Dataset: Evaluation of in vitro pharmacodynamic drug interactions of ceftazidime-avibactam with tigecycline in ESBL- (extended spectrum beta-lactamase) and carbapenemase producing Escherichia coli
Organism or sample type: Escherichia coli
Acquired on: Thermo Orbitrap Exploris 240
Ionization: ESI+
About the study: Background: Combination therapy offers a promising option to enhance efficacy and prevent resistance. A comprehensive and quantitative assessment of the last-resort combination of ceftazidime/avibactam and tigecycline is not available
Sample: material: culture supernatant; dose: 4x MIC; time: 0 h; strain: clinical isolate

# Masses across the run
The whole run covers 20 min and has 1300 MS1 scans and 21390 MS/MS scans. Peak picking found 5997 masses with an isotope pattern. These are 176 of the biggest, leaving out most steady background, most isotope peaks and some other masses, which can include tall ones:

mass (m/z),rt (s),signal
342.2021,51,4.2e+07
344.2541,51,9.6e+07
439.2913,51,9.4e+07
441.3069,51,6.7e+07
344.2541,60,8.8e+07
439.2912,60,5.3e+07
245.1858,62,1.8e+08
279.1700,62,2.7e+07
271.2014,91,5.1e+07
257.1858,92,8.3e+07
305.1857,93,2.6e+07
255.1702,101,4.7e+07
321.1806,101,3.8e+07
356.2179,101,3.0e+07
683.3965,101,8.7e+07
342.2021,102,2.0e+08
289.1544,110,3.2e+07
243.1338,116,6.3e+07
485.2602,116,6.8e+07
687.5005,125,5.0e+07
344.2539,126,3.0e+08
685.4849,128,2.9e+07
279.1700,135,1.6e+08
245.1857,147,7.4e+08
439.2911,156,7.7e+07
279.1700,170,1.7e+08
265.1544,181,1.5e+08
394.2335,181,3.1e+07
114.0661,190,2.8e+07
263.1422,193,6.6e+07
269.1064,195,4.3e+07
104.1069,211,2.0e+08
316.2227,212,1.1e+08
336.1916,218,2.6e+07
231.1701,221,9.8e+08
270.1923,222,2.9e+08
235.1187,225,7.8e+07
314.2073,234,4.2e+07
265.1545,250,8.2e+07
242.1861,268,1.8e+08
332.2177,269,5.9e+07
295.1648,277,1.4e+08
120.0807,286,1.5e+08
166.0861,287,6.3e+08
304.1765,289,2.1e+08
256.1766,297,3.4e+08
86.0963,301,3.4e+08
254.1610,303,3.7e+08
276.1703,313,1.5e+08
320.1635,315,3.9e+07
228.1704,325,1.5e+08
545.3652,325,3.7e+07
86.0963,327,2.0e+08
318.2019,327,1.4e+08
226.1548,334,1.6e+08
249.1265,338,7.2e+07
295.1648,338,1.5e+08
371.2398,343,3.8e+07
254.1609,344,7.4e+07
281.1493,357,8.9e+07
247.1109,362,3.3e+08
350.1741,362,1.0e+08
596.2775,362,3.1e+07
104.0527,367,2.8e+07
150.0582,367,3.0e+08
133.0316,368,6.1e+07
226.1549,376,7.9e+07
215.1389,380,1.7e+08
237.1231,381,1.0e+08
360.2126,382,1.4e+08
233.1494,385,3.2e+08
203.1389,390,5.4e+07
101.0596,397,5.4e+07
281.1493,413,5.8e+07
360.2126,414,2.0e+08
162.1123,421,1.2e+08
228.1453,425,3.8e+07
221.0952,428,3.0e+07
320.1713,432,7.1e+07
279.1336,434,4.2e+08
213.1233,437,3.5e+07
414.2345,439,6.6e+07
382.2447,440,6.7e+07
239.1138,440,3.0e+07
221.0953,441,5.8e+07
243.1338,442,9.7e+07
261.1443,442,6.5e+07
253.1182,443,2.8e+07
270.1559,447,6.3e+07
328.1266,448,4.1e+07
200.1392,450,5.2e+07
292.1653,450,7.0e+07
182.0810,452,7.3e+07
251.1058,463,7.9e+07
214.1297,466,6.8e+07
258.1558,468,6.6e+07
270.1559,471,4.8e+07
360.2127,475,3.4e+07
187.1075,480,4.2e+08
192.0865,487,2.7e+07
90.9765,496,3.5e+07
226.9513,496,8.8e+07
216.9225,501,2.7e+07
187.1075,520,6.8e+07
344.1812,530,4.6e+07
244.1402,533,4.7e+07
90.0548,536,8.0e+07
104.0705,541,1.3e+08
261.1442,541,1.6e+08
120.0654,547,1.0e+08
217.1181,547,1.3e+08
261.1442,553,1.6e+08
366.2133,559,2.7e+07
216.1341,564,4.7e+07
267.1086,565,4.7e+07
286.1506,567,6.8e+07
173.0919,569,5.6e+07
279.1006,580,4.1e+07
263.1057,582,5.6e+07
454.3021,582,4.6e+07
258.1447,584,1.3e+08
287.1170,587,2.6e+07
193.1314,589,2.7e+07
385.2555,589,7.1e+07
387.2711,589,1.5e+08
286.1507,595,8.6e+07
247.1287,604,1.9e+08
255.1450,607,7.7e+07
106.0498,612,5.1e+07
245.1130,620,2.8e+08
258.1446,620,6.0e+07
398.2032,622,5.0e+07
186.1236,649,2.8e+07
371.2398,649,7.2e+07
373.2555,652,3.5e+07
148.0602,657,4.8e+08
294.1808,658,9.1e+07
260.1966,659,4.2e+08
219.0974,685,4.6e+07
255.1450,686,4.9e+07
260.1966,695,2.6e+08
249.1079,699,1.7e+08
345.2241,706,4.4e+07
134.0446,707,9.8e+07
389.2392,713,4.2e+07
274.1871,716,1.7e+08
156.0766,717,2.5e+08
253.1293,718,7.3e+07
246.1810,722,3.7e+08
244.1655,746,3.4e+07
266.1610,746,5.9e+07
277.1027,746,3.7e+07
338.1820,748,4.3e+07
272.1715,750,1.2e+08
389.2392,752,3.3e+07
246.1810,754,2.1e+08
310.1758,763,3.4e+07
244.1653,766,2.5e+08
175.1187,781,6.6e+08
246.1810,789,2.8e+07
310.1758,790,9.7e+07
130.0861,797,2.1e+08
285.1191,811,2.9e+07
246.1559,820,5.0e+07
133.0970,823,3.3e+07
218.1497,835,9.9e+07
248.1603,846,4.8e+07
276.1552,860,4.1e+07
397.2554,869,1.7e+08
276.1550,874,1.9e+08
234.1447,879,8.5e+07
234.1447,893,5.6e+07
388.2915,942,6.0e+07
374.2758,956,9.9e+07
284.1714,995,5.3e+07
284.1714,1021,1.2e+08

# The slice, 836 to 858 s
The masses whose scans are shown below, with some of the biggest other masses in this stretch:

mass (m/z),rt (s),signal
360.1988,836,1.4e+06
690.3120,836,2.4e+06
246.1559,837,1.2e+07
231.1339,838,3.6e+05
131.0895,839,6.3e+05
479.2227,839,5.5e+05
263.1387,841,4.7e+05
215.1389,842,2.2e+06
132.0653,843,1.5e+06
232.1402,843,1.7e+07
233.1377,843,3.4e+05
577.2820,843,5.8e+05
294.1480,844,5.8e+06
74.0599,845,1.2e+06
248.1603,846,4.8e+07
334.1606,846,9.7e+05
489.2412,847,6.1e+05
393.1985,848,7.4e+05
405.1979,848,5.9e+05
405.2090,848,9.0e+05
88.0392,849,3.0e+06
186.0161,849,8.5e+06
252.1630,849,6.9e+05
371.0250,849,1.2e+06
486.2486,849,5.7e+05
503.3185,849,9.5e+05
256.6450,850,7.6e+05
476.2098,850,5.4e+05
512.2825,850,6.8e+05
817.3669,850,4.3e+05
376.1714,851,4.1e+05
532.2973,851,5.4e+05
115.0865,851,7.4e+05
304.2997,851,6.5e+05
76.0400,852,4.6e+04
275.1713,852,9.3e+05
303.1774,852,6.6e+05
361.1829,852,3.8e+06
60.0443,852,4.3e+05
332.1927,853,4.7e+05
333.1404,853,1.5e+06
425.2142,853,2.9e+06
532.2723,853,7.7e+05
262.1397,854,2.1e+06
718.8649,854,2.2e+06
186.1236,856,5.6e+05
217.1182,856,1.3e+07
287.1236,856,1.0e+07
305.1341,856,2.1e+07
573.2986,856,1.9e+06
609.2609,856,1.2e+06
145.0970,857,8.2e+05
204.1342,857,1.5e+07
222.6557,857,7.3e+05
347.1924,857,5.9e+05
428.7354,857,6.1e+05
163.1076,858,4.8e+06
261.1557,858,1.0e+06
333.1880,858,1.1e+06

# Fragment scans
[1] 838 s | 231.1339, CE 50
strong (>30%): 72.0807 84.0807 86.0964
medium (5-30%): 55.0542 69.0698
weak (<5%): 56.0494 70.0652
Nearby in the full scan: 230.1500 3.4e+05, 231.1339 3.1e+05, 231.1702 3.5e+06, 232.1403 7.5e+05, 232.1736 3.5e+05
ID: The ion is C10H19N2O4+. Class: Carboxylic acids and derivatives.
Peak formulas, by exact mass:
  55.0542 = C4H7+
  69.0698 = C5H9+
  70.0652 = C4H8N+
  72.0807 = C4H10N+
  84.0807 = C5H10N+
  86.0964 = C5H12N+

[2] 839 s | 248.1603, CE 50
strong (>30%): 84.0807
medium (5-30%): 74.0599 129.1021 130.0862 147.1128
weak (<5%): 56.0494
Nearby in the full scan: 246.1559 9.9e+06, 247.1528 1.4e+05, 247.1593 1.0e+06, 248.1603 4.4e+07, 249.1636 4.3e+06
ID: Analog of Lysyl-serine (NCCCCC(N)C(=O)NC(CO)C(=O)O); mass difference +14.0157, +CH2. (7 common, 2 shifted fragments) Formula C10H21N3O4, [M+H]+. Suggests one more CH2 (methylated form or homolog).
Peak formulas, by exact mass:
  56.0494 = C3H6N+
  84.0807 = C5H10N+
  129.1021 = C6H13N2O+
  130.0862 = C6H12NO2+
  147.1128 = C6H15N2O2+

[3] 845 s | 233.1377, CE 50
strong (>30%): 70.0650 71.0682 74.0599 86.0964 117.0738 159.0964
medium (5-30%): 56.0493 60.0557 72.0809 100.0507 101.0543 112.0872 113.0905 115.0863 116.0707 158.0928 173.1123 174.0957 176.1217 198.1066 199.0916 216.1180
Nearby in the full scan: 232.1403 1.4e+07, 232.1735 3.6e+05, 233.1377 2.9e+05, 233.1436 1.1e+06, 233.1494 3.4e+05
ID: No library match. No formula scored well. Small ions: 115.0863 C5H11N2O+, 112.0872 C5H10N3+, 100.0507 C3H6N3O+, 86.0964 C5H12N+, 74.0599 C3H8NO+, 72.0809 C4H10N+, 70.0650 C4H8N+, 56.0493 C3H6N+. Possible markers: 86.0964 (leucine or isoleucine immonium), 70.0650 (proline immonium). The spectrum may be mixed.

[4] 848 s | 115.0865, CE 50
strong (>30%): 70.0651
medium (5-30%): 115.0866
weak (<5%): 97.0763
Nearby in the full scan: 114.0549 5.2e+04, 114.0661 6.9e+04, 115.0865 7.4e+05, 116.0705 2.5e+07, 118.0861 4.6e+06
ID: The ion is C5H11N2O+. Class: Carboxylic acids and derivatives.
Chance of each structure:
  0.27 3-aminopiperidin-2-one, NC1CCCNC1=O as [M+H]+
  0.27 Ornithine, NCCCC(N)C(=O)O as [M+H-H2O]+
  0.07 prolinamide, NC(=O)C1CCCN1 as [M+H]+
  0.39 something else
Peak formulas, by exact mass:
  70.0651 = C4H8N+ (CH3NO lost)
  115.0866 = C5H11N2O+ (precursor)

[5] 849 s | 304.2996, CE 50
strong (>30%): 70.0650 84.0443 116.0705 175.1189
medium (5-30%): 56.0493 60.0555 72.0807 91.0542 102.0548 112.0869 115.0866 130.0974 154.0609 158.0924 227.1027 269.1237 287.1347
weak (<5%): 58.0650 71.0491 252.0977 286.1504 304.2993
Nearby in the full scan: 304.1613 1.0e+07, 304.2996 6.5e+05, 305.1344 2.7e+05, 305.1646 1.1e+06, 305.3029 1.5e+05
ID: Tentatively Benzododecinium, CCCCCCCCCCCC[N+](C)(C)Cc1ccccc1 or a related isomer (C21H38N, [M]+). Much of the strong signal is not assigned to this ion. The spectrum may be mixed.

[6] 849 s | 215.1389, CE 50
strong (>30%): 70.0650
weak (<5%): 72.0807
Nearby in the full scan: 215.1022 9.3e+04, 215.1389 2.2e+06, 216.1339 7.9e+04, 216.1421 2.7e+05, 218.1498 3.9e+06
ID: [M+H]+ of C10H18N2O3; probably H-Pro-Val-OH, CC(C)C(NC(=O)C1CCCN1)C(=O)O or a near isomer. Class: Carboxylic acids and derivatives.
Peak formulas, by exact mass:
  70.0650 = C4H8N+

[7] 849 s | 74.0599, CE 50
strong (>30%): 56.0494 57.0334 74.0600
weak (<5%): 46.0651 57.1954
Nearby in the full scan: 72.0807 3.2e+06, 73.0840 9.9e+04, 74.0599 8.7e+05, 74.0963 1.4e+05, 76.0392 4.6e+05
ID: The ion is C3H8NO+. Possibly formed in the source.
Peak formulas, by exact mass:
  46.0651 = C2H8N+ (CO lost)
  56.0494 = C3H6N+ (H2O lost)
  57.0334 = C3H5O+ (NH3 lost)
  74.0600 = C3H8NO+ (precursor)

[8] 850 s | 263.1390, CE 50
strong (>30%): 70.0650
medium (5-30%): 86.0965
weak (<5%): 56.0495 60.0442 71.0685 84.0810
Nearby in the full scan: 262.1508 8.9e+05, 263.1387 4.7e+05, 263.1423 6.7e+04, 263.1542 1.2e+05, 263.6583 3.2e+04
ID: [M+H]+ of C14H18N2O3; probably Prolylyphenylalanine, O=C(O)C(Cc1ccccc1)NC(=O)C1CCCN1 or a near isomer. Class: Carboxylic acids and derivatives.
Chance of each structure for C14H18N2O3 [M+H]+:
  0.35 Prolylyphenylalanine, O=C(O)C(Cc1ccccc1)NC(=O)C1CCCN1
  0.65 something else
Peak formulas, by exact mass:
  56.0495 = C3H6N+
  70.0650 = C4H8N+
  84.0810 = C5H10N+
  86.0965 = C5H12N+

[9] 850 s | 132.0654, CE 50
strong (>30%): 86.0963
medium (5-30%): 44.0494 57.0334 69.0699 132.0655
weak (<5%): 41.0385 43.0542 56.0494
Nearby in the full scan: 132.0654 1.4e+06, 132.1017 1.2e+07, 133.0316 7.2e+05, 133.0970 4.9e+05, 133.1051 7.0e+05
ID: The ion is C5H10NO3+. Much of the strong signal is not assigned to this ion. The spectrum may be mixed.

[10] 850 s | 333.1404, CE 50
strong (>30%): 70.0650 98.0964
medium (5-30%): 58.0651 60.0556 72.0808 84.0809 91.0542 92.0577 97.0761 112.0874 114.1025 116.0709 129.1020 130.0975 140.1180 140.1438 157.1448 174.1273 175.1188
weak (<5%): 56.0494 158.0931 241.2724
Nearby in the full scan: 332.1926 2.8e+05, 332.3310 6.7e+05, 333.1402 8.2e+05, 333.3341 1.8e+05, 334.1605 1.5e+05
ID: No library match. Tentative formulas, best first: C12H21N4O7+, score 0.89. Top candidate: [M+H]+ of C12H20N4O7. Assuming C12H21N4O7+: assigned ions: 175.1188 C6H15N4O2+, 157.1448 C7H17N4+, 140.1438 C9H18N+, 140.1180 C7H14N3+, 130.0975 C5H12N3O+, 129.1020 C6H13N2O+, 116.0709 C5H10NO2+, 114.1025 C5H12N3+, 112.0874 C5H10N3+, 98.0964 C6H12N+, 97.0761 C5H9N2+, 91.0542 C7H7+, 84.0809 C5H10N+, 72.0808 C4H10N+, 70.0650 C4H8N+, 58.0651 C3H8N+, 56.0494 C3H6N+.

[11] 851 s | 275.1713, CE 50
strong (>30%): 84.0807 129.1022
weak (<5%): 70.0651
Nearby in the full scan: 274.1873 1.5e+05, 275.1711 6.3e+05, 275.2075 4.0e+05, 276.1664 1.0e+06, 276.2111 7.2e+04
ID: Tentatively Lys-Gln, NCCCCC(N)C(=O)NC(CCC(N)=O)C(=O)O or a related isomer (C11H22N4O4, [M+H]+). Class: Carboxylic acids and derivatives.
Peak formulas, by exact mass:
  84.0807 = C5H10N+
  129.1022 = C6H13N2O+

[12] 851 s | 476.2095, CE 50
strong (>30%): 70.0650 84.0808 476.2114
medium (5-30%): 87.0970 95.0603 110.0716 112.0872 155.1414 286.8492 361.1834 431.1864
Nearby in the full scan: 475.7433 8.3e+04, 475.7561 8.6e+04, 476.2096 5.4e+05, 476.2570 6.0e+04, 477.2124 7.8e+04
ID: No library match. Tentative formulas, best first: C17H30N7O9+, score 0.13. Small ions: 112.0872 C5H10N3+, 110.0716 C5H8N3+, 95.0603 C5H7N2+, 84.0808 C5H10N+, 70.0650 C4H8N+. Possible markers: 110.0716 (histidine immonium), 84.0808 (lysine or pipecolate immonium), 70.0650 (proline immonium).

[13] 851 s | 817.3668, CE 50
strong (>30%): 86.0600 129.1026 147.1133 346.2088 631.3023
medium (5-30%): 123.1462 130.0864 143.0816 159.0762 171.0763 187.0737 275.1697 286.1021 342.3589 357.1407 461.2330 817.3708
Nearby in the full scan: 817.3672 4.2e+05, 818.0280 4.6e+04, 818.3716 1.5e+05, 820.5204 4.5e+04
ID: Best ion formula, uncertain: C32H53N10O15+.
Peak formulas, by exact mass:
  86.0600 = C4H8NO+
  129.1026 = C6H13N2O+
  130.0864 = C6H12NO2+
  143.0816 = C6H11N2O2+
  147.1133 = C6H15N2O2+
  159.0762 = C6H11N2O3+
  171.0763 = C7H11N2O3+
  187.0737 = C10H9N3O+•
  286.1021 = C9H14N6O5+•
  342.3589 = C19H44N5+
  817.3708 = C32H53N10O15+ (precursor)

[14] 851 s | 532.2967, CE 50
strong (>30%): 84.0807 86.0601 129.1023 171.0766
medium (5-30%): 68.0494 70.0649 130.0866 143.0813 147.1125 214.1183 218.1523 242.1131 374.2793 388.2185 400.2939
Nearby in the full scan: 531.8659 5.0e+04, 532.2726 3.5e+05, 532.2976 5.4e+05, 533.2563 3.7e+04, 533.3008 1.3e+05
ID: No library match. Tentative formulas, best first: C23H42N5O9+, score 0.12. Small ions: 171.0766 C7H11N2O3+, 147.1125 C6H15N2O2+, 143.0813 C6H11N2O2+, 130.0866 C6H12NO2+, 129.1023 C6H13N2O+, 86.0601 C4H8NO+, 84.0807 C5H10N+, 70.0649 C4H8N+, 68.0494 C4H6N+. Possible markers: 84.0807 (lysine or pipecolate immonium).

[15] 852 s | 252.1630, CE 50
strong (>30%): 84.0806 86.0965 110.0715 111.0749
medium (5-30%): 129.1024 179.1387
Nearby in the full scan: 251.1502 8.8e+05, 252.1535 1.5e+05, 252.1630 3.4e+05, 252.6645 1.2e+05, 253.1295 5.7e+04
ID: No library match. No formula scored well. Small ions: 86.0965 C5H12N+. Possible markers: 86.0965 (leucine or isoleucine immonium).

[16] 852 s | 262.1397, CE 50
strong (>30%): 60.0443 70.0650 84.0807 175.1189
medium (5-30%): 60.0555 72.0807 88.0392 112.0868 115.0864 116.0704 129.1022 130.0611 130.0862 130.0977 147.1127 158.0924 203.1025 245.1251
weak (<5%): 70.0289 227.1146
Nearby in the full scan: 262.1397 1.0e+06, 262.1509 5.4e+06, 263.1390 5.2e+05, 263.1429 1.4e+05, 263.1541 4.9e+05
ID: Likely formula C10H19N3O5 ([M+H]+, ion C10H20N3O5+). Class: Carboxylic acids and derivatives. The spectrum may be mixed.
Peak formulas, by exact mass:
  60.0443 = C2H6NO+
  70.0650 = C4H8N+
  72.0807 = C4H10N+
  84.0807 = C5H10N+
  88.0392 = C3H6NO2+
  112.0868 = C5H10N3+
  115.0864 = C5H11N2O+
  116.0704 = C5H10NO2+
  129.1022 = C6H13N2O+
  130.0611 = C4H8N3O2+
  130.0862 = C6H12NO2+
  130.0977 = C5H12N3O+
  147.1127 = C6H15N2O2+
  158.0924 = C6H12N3O2+
  203.1025 = C8H15N2O4+ (C2H5NO lost)

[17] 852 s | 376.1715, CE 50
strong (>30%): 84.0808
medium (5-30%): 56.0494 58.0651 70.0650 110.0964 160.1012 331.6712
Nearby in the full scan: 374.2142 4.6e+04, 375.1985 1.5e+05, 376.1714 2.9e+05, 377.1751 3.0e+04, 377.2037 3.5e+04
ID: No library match. Tentative formulas, best first: C15H26N3O8+, score 0.68. Top candidate: [M+H]+ of C15H25N3O8. Assuming C15H26N3O8+: peaks explained: 110.0964 C7H12N+, 84.0808 C5H10N+, 70.0650 C4H8N+, 58.0651 C3H8N+, 56.0494 C3H6N+.

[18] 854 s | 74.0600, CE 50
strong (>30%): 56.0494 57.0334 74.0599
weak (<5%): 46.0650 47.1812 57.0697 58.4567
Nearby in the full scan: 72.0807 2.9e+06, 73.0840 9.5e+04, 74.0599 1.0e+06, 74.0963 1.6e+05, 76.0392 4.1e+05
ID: The ion is C3H8NO+. Possibly formed in the source.
Peak formulas, by exact mass:
  46.0650 = C2H8N+ (CO lost)
  56.0494 = C3H6N+ (H2O lost)
  57.0334 = C3H5O+ (NH3 lost)
  74.0599 = C3H8NO+ (precursor)

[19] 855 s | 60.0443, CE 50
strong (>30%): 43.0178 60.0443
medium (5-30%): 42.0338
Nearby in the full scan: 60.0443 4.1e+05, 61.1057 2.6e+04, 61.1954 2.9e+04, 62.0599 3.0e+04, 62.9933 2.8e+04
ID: The ion is C2H6NO+. Class: Carboximidic acids and derivatives. Possibly formed in the source.
Peak formulas, by exact mass:
  42.0338 = C2H4N+ (H2O lost)
  43.0178 = C2H3O+ (NH3 lost)
  60.0443 = C2H6NO+ (precursor)

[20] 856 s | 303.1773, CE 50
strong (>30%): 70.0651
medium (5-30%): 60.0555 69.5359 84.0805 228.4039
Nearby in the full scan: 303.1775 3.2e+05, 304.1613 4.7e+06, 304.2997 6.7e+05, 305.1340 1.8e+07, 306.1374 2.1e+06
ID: The ion is C11H23N6O4+.
Peak formulas, by exact mass:
  70.0651 = C4H8N+
  84.0805 = C5H10N+

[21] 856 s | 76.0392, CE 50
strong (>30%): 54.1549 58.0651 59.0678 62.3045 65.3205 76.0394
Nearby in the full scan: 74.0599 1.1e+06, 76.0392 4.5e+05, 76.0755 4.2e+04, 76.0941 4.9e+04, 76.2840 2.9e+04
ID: Best ion formula, uncertain: C2H6NO2+. Much of the strong signal is not assigned to this ion.

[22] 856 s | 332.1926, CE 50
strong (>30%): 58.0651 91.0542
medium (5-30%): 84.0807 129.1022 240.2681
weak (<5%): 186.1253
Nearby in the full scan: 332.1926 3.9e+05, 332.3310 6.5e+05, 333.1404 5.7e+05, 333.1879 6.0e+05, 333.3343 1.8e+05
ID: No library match. Tentative formulas, best first: C13H26N5O5+, score 0.72. Top candidate: [M+H]+ of C13H25N5O5. Assuming C13H26N5O5+: fragment formulas: 129.1022 C6H13N2O+, 91.0542 C7H7+, 84.0807 C5H10N+, 58.0651 C3H8N+. The spectrum may be mixed.

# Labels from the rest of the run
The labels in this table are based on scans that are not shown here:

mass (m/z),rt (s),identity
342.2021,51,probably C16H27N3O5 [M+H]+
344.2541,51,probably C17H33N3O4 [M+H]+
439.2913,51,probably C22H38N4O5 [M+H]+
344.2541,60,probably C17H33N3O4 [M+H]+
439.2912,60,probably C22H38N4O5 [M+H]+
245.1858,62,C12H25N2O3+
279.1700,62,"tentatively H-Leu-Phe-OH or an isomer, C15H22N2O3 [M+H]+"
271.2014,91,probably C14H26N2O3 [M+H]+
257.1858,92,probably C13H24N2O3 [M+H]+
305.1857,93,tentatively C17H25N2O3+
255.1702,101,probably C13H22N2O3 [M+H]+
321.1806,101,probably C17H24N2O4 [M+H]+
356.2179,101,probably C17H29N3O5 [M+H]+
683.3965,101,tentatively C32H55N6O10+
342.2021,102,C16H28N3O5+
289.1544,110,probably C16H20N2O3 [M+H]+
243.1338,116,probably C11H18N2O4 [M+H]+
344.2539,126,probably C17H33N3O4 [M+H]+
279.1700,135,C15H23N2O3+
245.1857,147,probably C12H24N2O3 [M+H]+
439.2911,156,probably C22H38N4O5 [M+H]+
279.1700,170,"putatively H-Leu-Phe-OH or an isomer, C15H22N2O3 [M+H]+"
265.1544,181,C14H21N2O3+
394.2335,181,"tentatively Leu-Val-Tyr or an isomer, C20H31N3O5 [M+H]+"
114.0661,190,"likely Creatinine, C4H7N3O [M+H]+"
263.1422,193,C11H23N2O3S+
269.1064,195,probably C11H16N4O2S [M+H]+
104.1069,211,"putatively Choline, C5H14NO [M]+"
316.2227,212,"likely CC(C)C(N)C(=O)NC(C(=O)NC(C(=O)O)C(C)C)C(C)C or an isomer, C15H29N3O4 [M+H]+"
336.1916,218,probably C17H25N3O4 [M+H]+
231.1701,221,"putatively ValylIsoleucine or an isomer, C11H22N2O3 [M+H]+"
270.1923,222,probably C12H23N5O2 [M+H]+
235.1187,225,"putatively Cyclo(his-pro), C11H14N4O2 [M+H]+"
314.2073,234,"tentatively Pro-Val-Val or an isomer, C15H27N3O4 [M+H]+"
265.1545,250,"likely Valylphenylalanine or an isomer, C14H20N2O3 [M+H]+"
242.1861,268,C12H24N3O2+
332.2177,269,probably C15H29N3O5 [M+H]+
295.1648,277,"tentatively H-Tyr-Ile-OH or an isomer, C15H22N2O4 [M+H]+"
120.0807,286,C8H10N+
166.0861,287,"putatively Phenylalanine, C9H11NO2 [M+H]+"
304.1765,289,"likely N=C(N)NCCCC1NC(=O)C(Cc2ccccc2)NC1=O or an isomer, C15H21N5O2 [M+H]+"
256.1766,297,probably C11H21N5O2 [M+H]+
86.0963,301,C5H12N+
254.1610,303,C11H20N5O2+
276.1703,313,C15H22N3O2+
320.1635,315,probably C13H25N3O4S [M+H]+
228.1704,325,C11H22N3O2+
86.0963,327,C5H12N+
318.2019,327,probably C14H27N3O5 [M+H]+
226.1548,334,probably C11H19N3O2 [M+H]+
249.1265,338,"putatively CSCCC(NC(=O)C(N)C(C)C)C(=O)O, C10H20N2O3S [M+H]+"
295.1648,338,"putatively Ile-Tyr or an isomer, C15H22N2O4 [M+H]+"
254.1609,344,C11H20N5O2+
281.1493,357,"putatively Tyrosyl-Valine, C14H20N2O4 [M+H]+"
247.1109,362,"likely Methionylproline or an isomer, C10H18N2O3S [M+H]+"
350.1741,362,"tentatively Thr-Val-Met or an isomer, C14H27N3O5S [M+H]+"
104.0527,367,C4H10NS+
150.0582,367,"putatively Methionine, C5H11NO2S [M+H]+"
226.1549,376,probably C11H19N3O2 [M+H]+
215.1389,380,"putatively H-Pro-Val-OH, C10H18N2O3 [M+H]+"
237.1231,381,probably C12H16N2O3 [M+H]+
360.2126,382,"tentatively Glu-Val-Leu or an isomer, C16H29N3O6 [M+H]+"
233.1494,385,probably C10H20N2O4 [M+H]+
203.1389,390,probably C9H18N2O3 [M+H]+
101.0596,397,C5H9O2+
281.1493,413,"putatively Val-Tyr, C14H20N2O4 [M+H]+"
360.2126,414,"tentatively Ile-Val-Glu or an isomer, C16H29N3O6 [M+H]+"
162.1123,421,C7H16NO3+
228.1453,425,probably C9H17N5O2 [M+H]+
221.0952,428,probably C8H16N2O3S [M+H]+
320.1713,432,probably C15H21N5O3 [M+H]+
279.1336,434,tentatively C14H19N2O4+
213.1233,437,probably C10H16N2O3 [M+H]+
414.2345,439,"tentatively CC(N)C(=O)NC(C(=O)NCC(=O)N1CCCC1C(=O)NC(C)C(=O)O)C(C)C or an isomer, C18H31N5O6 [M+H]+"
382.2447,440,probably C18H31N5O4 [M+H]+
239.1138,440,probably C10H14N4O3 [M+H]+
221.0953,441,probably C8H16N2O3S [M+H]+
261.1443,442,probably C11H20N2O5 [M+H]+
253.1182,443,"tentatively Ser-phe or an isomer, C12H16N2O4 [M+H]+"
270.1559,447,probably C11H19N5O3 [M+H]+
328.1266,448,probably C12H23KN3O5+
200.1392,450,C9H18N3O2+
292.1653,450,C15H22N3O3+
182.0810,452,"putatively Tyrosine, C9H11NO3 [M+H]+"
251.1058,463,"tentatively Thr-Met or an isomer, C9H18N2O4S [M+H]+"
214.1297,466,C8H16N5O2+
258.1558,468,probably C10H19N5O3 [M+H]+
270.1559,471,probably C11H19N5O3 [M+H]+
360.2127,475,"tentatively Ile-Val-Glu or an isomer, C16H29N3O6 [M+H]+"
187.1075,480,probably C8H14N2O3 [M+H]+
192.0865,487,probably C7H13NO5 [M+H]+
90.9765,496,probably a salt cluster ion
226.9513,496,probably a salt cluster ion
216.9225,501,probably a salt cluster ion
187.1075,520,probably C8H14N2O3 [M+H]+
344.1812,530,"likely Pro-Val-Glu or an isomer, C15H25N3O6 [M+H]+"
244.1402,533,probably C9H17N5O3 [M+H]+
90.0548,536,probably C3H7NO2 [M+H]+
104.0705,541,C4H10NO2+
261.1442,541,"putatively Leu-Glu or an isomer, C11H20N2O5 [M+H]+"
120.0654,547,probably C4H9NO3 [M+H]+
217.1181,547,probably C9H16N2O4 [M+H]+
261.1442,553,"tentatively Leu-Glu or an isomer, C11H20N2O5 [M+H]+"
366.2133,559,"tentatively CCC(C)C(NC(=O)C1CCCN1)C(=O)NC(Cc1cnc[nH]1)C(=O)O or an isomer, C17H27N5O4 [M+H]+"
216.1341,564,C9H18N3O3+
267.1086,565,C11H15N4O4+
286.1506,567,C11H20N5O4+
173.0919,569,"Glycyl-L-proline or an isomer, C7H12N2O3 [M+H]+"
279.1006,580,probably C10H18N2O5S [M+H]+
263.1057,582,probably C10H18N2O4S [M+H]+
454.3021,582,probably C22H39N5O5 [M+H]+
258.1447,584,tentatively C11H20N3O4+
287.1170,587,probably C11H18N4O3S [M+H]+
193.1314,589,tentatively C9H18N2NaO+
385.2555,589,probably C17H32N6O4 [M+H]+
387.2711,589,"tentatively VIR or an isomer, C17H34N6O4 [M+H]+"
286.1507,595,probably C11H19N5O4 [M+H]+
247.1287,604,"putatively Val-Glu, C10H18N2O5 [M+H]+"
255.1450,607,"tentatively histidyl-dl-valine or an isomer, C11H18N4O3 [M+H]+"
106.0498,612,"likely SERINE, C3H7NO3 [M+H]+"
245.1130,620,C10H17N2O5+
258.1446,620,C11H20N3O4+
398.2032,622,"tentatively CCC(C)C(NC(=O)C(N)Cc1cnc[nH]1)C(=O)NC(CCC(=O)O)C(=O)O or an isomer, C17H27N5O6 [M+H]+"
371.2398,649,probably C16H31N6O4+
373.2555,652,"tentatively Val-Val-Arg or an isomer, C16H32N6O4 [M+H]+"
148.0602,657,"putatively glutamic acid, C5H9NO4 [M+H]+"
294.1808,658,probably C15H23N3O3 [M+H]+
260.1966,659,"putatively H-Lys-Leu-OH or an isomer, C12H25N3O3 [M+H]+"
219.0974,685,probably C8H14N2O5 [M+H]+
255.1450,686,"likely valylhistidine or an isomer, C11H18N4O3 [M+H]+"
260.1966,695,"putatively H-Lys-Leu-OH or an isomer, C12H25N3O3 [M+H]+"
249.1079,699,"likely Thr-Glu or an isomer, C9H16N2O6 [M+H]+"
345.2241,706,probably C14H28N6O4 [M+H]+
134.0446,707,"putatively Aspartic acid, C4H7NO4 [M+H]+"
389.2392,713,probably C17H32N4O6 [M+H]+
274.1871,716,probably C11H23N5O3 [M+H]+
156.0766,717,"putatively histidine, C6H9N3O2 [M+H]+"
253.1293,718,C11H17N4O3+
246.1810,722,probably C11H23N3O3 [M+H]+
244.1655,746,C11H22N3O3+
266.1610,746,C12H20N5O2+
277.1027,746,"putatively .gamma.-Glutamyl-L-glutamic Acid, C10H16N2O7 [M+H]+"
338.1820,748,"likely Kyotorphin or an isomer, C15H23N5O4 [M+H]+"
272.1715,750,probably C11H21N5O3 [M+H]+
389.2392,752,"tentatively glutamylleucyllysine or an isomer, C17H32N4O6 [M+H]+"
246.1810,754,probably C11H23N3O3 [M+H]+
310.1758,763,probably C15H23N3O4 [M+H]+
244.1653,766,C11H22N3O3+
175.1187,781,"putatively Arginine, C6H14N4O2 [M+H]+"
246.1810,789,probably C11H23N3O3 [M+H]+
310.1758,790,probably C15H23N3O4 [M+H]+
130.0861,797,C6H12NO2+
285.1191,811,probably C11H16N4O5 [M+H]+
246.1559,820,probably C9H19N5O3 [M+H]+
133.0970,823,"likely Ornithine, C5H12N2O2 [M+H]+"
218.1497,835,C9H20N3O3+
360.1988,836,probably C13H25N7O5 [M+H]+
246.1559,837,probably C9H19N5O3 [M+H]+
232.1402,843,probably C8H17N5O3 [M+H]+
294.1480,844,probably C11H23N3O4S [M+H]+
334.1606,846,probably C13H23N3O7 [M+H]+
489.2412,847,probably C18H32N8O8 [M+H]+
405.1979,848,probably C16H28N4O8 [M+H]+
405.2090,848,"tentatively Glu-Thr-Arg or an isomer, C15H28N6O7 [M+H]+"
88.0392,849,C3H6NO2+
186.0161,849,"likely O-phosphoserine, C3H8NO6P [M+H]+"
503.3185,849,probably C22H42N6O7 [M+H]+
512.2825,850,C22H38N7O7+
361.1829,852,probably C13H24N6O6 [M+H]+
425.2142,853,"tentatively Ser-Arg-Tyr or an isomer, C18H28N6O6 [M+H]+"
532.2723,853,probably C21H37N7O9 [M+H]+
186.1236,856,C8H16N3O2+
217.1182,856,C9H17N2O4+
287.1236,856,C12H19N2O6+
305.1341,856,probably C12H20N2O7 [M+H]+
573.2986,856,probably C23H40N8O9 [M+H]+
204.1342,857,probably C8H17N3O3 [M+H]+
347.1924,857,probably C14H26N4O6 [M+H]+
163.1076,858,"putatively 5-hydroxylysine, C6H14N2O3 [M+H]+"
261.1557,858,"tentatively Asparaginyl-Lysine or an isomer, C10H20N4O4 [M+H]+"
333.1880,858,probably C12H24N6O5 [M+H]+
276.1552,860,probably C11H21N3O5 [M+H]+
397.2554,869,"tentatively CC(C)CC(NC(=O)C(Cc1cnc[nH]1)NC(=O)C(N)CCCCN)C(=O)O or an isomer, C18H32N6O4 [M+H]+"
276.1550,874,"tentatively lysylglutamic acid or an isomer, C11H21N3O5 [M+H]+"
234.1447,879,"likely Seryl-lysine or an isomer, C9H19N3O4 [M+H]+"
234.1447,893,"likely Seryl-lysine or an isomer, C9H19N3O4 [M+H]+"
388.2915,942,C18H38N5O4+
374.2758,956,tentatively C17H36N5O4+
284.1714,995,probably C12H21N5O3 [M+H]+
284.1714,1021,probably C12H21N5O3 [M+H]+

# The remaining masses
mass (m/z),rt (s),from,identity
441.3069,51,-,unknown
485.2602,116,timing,probably [2M+H]+ of the molecule that gives 243.1338 (C11H18N2O4)
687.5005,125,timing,probably [2M+H]+ of the molecule that gives 344.2539 (C17H33N3O4)
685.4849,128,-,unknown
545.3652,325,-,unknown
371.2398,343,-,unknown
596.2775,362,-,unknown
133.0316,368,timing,probably [M+H-NH3]+ of the molecule that gives 150.0582 (putatively Methionine)
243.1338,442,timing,probably [M+H-H2O]+ of the molecule that gives 261.1443 (C11H20N2O5)
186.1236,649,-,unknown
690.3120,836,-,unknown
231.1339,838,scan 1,C10H19N2O4+
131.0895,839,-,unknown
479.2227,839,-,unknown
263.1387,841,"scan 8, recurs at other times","likely Prolylyphenylalanine or an isomer, C14H18N2O3 [M+H]+ (perhaps background, or a peak's tail)"
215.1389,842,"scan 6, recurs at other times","likely H-Pro-Val-OH or an isomer, C10H18N2O3 [M+H]+ (perhaps background, or a peak's tail)"
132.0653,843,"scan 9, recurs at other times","probably C5H10NO3+ (the spectrum may be mixed) (perhaps background, or a peak's tail)"
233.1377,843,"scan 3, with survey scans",probably an isotope peak of 232.1402
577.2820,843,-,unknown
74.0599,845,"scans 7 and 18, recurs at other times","C3H8NO+ (perhaps background, or a peak's tail)"
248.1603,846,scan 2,probably C10H21N3O4 [M+H]+
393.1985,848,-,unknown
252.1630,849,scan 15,unknown
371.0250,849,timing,probably [2M+H]+ of the molecule that gives 186.0161 (likely O-phosphoserine)
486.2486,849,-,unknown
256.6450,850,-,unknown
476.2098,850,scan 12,unknown
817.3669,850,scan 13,tentatively C32H53N10O15+
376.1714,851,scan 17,unknown
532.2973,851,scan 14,unknown
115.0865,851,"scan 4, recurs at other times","C5H11N2O+ (perhaps background, or a peak's tail)"
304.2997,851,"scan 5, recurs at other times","tentatively Benzododecinium or an isomer, C21H38N [M]+ (the spectrum may be mixed), usually a lab contaminant (perhaps background, or a peak's tail)"
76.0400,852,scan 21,tentatively C2H6NO2+ (the spectrum may be mixed)
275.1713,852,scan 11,"tentatively Lys-Gln or an isomer, C11H22N4O4 [M+H]+"
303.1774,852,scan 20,C11H23N6O4+
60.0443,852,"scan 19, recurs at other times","C2H6NO+ (perhaps background, or a peak's tail)"
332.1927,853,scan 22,unknown
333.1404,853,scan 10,unknown
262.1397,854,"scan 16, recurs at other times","probably C10H19N3O5 [M+H]+ (the spectrum may be mixed) (perhaps background, or a peak's tail)"
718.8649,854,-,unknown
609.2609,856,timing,probably [2M+H]+ of the molecule that gives 305.1341 (C12H20N2O7)
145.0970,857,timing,probably [M+H-H2O]+ of the molecule that gives 163.1076 (putatively 5-hydroxylysine)
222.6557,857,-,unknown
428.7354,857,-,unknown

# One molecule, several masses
- At 116 s, 2 masses probably come from one molecule, C11H18N2O4: 243.1338 [M+H]+ and 485.2602 [2M+H]+.
- At 126 s, 2 masses probably come from one molecule, C17H33N3O4: 344.2539 [M+H]+ and 687.5005 [2M+H]+.
- At 367 s, 2 masses probably come from one molecule, putatively Methionine (C5H11NO2S): 150.0582 [M+H]+ and 133.0316 [M+H-NH3]+.
- At 442 s, 2 masses probably come from one molecule, C11H20N2O5: 261.1443 [M+H]+ and 243.1338 [M+H-H2O]+.
- At 849 s, 2 masses probably come from one molecule, likely O-phosphoserine (C3H8NO6P): 186.0161 [M+H]+ and 371.0250 [2M+H]+.
- At 856 s, 2 masses probably come from one molecule, C12H20N2O7: 305.1341 [M+H]+ and 609.2609 [2M+H]+.
- At 858 s, 2 masses probably come from one molecule, putatively 5-hydroxylysine (C6H14N2O3): 163.1076 [M+H]+ and 145.0970 [M+H-H2O]+.